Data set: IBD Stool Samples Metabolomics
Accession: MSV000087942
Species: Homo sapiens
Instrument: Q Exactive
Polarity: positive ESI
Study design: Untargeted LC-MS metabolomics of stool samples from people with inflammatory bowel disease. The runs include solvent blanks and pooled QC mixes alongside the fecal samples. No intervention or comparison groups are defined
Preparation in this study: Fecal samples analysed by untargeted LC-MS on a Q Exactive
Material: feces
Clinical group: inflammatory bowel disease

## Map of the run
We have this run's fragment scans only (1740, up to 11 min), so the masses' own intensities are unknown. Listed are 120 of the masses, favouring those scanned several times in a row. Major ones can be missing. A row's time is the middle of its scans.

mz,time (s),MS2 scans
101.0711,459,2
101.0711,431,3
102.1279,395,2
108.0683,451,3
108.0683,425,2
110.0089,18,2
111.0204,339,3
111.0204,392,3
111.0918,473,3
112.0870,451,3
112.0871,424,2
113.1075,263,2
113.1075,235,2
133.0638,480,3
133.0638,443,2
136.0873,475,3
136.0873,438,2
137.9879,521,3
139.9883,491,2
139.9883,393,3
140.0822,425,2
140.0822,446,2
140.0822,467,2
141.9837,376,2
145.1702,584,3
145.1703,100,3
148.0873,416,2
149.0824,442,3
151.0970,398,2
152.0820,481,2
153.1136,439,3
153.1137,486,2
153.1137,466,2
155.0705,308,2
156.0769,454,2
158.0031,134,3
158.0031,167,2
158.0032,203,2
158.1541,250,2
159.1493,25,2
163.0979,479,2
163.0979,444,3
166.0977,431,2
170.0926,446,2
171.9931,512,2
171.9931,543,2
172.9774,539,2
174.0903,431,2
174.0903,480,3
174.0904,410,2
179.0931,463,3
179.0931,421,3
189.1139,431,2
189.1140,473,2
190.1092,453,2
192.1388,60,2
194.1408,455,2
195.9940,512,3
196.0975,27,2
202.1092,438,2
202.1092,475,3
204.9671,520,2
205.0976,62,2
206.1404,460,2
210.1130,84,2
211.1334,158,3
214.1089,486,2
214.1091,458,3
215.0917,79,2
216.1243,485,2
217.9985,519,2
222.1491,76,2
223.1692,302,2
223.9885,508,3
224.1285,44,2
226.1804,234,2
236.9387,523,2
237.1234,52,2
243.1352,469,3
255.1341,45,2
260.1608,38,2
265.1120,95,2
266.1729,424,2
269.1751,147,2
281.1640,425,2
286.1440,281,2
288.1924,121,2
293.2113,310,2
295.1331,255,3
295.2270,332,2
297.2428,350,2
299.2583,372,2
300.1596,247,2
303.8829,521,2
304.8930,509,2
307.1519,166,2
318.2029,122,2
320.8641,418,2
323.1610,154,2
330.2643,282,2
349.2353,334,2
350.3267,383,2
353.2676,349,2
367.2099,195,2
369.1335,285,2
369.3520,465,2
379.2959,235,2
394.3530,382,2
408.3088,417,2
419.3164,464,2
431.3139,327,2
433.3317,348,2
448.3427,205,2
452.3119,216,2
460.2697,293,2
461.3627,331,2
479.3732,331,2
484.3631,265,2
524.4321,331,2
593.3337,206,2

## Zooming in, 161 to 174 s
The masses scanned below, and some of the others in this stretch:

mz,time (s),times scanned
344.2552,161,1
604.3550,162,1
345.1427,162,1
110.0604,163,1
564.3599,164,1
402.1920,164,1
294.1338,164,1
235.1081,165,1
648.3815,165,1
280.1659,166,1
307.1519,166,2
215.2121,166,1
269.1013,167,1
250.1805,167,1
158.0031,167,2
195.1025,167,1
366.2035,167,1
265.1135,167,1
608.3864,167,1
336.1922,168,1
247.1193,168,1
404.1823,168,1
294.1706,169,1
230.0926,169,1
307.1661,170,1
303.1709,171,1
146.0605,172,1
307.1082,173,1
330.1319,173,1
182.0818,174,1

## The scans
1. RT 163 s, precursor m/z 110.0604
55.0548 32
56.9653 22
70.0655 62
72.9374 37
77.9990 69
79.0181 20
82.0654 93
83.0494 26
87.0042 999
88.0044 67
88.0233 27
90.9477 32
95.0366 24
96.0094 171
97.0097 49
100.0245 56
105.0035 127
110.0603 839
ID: Composition C6H8NO+; not identified further. A better scan would help confirm this. Much of the strong signal is not assigned to this ion.

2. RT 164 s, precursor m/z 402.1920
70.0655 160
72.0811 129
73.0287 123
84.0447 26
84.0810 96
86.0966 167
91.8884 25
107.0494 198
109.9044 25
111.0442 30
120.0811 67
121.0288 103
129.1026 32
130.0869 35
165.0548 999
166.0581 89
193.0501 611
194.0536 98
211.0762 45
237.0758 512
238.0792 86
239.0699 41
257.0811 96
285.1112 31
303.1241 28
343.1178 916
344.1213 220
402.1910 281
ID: Tentative composition C22H28NO6+. A better scan would help confirm this.
Peak formulas, by exact mass: 402.1910 C22H28NO6+ (precursor) | 343.1178 C19H19O6+ (loss of C3H9N) | 257.0811 C15H13O4+ | 239.0699 C15H11O3+ | 237.0758 C12H13O5+ | 211.0762 C14H11O2+ | 193.0501 C10H9O4+ | 165.0548 C9H9O3+ | 121.0288 C7H5O2+ | 120.0811 C8H10N+ | 107.0494 C7H7O+ | 86.0966 C5H12N+ | 84.0810 C5H10N+ | 73.0287 C3H5O2+ | 72.0811 C4H10N+ | 70.0655 C4H8N+

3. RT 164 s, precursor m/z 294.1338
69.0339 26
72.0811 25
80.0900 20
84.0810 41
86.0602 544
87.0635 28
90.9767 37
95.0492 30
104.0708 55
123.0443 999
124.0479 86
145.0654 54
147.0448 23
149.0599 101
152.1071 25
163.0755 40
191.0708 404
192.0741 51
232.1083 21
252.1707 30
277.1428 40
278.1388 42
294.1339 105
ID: Composition C15H20NO5+; not identified further.
Peak formulas, by exact mass: 294.1339 C15H20NO5+ (precursor) | 191.0708 C11H11O3+ | 149.0599 C9H9O2+ | 145.0654 C10H9O+ | 123.0443 C7H7O2+ | 104.0708 C4H10NO2+ | 86.0602 C4H8NO+ | 84.0810 C5H10N+

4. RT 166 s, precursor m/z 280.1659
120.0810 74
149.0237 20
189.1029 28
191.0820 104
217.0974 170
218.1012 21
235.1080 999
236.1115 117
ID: Tentative composition C14H22N3O3+.
Peak formulas, by exact mass: 235.1080 C12H15N2O3+ (loss of C2H7N) | 217.0974 C12H13N2O2+ | 191.0820 C10H11N2O2+ (loss of C4H11NO) | 120.0810 C8H10N+

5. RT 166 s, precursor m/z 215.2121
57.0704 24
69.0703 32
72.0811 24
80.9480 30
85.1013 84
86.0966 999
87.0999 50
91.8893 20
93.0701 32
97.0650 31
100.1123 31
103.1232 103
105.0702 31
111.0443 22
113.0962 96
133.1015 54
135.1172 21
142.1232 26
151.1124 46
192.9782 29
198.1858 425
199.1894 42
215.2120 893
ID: C12H27N2O+; most likely C12H26N2O as [M+H]+. No structure assigned.
Peak formulas, by exact mass: 215.2120 C12H27N2O+ (precursor) | 198.1858 C12H24NO+ (loss of NH3) | 113.0962 C7H13O+ | 103.1232 C5H15N2+ | 86.0966 C5H12N+ | 85.1013 C6H13+

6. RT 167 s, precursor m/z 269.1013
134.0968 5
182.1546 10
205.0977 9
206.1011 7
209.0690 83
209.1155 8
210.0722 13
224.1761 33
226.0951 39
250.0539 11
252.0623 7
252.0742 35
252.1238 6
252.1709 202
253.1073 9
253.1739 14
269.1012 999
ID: Composition C12H14N4NaO2+; not identified further. Another ion of the same compound would help confirm this.

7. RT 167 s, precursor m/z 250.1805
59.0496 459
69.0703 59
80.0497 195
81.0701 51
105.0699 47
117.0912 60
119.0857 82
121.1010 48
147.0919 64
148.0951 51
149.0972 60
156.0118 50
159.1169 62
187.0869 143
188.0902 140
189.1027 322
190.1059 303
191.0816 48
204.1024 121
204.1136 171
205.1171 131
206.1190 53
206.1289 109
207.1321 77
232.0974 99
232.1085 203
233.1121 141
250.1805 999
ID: Composition C15H24NO2+; not identified further.

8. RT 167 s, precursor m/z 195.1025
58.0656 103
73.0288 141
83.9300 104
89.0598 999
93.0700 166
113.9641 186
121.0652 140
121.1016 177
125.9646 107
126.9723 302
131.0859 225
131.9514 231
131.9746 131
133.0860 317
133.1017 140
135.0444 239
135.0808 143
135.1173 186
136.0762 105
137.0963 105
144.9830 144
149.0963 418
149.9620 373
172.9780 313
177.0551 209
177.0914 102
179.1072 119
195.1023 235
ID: Tentative composition C11H15O3+. Another ion of the same compound would help confirm this.
Peak formulas, by exact mass: 195.1023 C11H15O3+ (precursor) | 177.0914 C11H13O2+ (loss of H2O) | 149.0963 C10H13O+ (loss of CH2O2) | 137.0963 C9H13O+ (loss of C2H2O2) | 135.0808 C9H11O+ (loss of C2H4O2) | 135.0444 C8H7O2+ (loss of C3H8O) | 133.1017 C10H13+ (loss of CH2O3) | 131.0859 C10H11+ (loss of CH2O2 + H2O) | 121.1016 C9H13+ (loss of C2H2O3) | 121.0652 C8H9O+ (loss of C3H6O2) | 93.0700 C7H9+ | 73.0288 C3H5O2+

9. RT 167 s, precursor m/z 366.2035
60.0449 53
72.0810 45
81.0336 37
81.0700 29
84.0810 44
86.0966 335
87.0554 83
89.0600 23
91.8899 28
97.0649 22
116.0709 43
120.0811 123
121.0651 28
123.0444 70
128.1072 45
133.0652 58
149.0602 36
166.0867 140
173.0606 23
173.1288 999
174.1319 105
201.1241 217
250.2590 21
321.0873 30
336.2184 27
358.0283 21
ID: Tentatively Ser-Leu-Phe, CC(C)CC(NC(=O)C(N)CO)C(=O)NC(Cc1ccccc1)C(=O)O or a related isomer (C18H27N3O5, [M+H]+).
Peak formulas, by exact mass: 201.1241 C9H17N2O3+ | 173.1288 C8H17N2O2+ | 166.0867 C9H12NO2+ | 133.0652 C9H9O+ | 128.1072 C7H14NO+ | 123.0444 C7H7O2+ | 120.0811 C8H10N+ | 116.0709 C5H10NO2+ | 87.0554 C3H7N2O+ | 86.0966 C5H12N+ | 84.0810 C5H10N+ | 72.0810 C4H10N+ | 60.0449 C2H6NO+
Structure candidates for C18H27N3O5 [M+H]+, most likely first: Ser-Leu-Phe, CC(C)CC(NC(=O)C(N)CO)C(=O)NC(Cc1ccccc1)C(=O)O, p=26% | Ser-Ile-Phe, CCC(C)C(NC(=O)C(N)CO)C(=O)NC(Cc1ccccc1)C(=O)O, p=7% | other, p=67%

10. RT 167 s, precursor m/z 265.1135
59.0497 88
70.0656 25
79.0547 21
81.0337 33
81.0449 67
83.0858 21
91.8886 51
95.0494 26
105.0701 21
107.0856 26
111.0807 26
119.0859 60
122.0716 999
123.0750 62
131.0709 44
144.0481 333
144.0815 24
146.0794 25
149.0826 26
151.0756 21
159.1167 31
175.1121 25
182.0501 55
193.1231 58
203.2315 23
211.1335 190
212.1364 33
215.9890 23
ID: Low-mass fragments fit 122.0716 C6H8N3+, 81.0449 C4H5N2+, 59.0497 C3H7O+.

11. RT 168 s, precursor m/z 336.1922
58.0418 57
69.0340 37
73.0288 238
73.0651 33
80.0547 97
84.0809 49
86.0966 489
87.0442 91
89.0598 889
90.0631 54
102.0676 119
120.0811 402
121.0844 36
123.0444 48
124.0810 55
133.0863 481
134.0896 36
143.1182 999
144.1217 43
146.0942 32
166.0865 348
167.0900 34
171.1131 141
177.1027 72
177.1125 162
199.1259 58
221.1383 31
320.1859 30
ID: Tentatively Gly-Leu-Phe, CC(C)CC(NC(=O)CN)C(=O)NC(Cc1ccccc1)C(=O)O or a related isomer (C17H25N3O4, [M+H]+).
Peak formulas, by exact mass: 177.1027 C10H13N2O+ | 171.1131 C8H15N2O2+ | 166.0865 C9H12NO2+ | 143.1182 C7H15N2O+ | 123.0444 C7H7O2+ | 120.0811 C8H10N+ | 87.0442 C4H7O2+ | 86.0966 C5H12N+ | 84.0809 C5H10N+ | 73.0288 C3H5O2+
Structure candidates for C17H25N3O4 [M+H]+, most likely first: Gly-Leu-Phe, CC(C)CC(NC(=O)CN)C(=O)NC(Cc1ccccc1)C(=O)O, p=23% | Gly-Ile-Phe, CCC(C)C(NC(=O)CN)C(=O)NC(Cc1ccccc1)C(=O)O, p=5% | Leu-Gly-Phe, CC(C)CC(N)C(=O)NCC(=O)NC(Cc1ccccc1)C(=O)O, p=3% | other, p=69%

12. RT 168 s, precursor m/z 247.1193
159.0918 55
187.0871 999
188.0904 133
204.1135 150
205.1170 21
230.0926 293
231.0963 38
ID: C12H15N4O2+; most likely C12H14N4O2 as [M+H]+. No structure assigned.
Peak formulas, by exact mass: 230.0926 C12H12N3O2+ (loss of NH3) | 204.1135 C11H14N3O+ (loss of HNCO) | 187.0871 C11H11N2O+ (loss of CH4N2O) | 159.0918 C10H11N2+ (loss of C2H4N2O2)

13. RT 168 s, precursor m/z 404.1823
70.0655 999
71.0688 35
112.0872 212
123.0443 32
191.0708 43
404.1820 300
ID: Tentative formulas, best first: C20H26N3O6+, score 0.87. Top candidate: [M+H]+ of C20H25N3O6. Under C20H26N3O6+: peaks explained: 191.0708 C11H11O3+, 112.0872 C5H10N3+, 70.0655 C4H8N+.

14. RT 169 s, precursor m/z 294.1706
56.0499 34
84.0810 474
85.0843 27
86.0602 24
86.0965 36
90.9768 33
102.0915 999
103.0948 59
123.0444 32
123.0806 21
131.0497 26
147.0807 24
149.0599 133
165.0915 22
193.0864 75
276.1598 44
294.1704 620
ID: Composition C16H24NO4+; not identified further.
Peak formulas, by exact mass: 294.1704 C16H24NO4+ (precursor) | 276.1598 C16H22NO3+ (loss of H2O) | 193.0864 C11H13O3+ | 149.0599 C9H9O2+ | 102.0915 C5H12NO+ | 84.0810 C5H10N+

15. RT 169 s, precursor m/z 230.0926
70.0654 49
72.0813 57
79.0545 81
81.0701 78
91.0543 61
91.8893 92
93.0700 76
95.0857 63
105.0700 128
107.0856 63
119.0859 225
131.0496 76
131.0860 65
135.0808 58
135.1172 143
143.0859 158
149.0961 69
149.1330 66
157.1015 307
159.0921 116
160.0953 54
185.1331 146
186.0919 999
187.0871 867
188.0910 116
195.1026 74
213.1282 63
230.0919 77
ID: Appears at about the same time as scan 12, and the two masses fit one molecule, C12H14N4O2, as [M+H]+ there and [M+H-NH3]+ here. So this ion is probably C12H12N3O2+.

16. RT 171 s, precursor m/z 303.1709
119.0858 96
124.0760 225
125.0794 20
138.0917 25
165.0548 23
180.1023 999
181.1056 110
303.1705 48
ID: Tentative composition C17H23N2O3+.
Peak formulas, by exact mass: 303.1705 C17H23N2O3+ (precursor) | 180.1023 C10H14NO2+ | 124.0760 C7H10NO+ | 119.0858 C9H11+

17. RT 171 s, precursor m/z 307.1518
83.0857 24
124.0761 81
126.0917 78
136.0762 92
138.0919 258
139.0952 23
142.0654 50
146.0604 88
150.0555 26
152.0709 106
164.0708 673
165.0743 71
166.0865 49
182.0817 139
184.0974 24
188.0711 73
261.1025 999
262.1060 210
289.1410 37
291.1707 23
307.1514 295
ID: Low-mass fragments fit 138.0919 C8H12NO+, 136.0762 C8H10NO+, 126.0917 C7H12NO+, 124.0761 C7H10NO+.

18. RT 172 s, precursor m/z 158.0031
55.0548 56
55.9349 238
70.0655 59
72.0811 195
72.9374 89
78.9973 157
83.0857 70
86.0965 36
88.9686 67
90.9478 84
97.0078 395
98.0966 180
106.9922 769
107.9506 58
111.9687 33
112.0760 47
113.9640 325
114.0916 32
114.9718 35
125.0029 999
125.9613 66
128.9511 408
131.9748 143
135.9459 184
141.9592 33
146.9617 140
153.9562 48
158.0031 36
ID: Unassigned.

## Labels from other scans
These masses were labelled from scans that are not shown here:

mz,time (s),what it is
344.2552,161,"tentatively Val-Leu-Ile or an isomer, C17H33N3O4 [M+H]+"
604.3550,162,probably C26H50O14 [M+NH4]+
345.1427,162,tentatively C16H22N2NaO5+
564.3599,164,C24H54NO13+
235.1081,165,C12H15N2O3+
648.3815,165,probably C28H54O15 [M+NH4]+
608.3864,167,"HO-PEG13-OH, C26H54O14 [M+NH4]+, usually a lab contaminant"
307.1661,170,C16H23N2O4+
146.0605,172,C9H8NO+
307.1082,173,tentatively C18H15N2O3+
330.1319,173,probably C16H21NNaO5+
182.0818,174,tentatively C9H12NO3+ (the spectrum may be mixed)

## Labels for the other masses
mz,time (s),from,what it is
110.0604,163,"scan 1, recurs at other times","probably C6H8NO+ (the spectrum may be mixed) (perhaps background, or a peak's tail)"
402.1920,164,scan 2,tentatively C22H28NO6+
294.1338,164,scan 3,C15H20NO5+
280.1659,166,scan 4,tentatively C14H22N3O3+
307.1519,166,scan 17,unknown
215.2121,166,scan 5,probably C12H26N2O [M+H]+
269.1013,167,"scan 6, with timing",probably [M+Na]+ of the molecule that gives 247.1193 (C12H14N4O2)
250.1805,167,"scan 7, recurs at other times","probably C15H24NO2+ (perhaps background, or a peak's tail)"
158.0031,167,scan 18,unknown
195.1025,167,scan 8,tentatively C11H15O3+
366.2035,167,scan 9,"tentatively Ser-Leu-Phe or an isomer, C18H27N3O5 [M+H]+"
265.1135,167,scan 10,unknown
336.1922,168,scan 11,"tentatively Gly-Leu-Phe or an isomer, C17H25N3O4 [M+H]+"
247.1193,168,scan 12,probably C12H14N4O2 [M+H]+
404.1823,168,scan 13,unknown
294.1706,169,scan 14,C16H24NO4+
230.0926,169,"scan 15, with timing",probably [M+H-NH3]+ of the molecule that gives 247.1193 (C12H14N4O2)
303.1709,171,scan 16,tentatively C17H23N2O3+

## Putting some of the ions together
- At 168 s, 3 masses probably come from one molecule, C12H14N4O2: 247.1193 [M+H]+, 269.1013 [M+Na]+ and 230.0926 [M+H-NH3]+.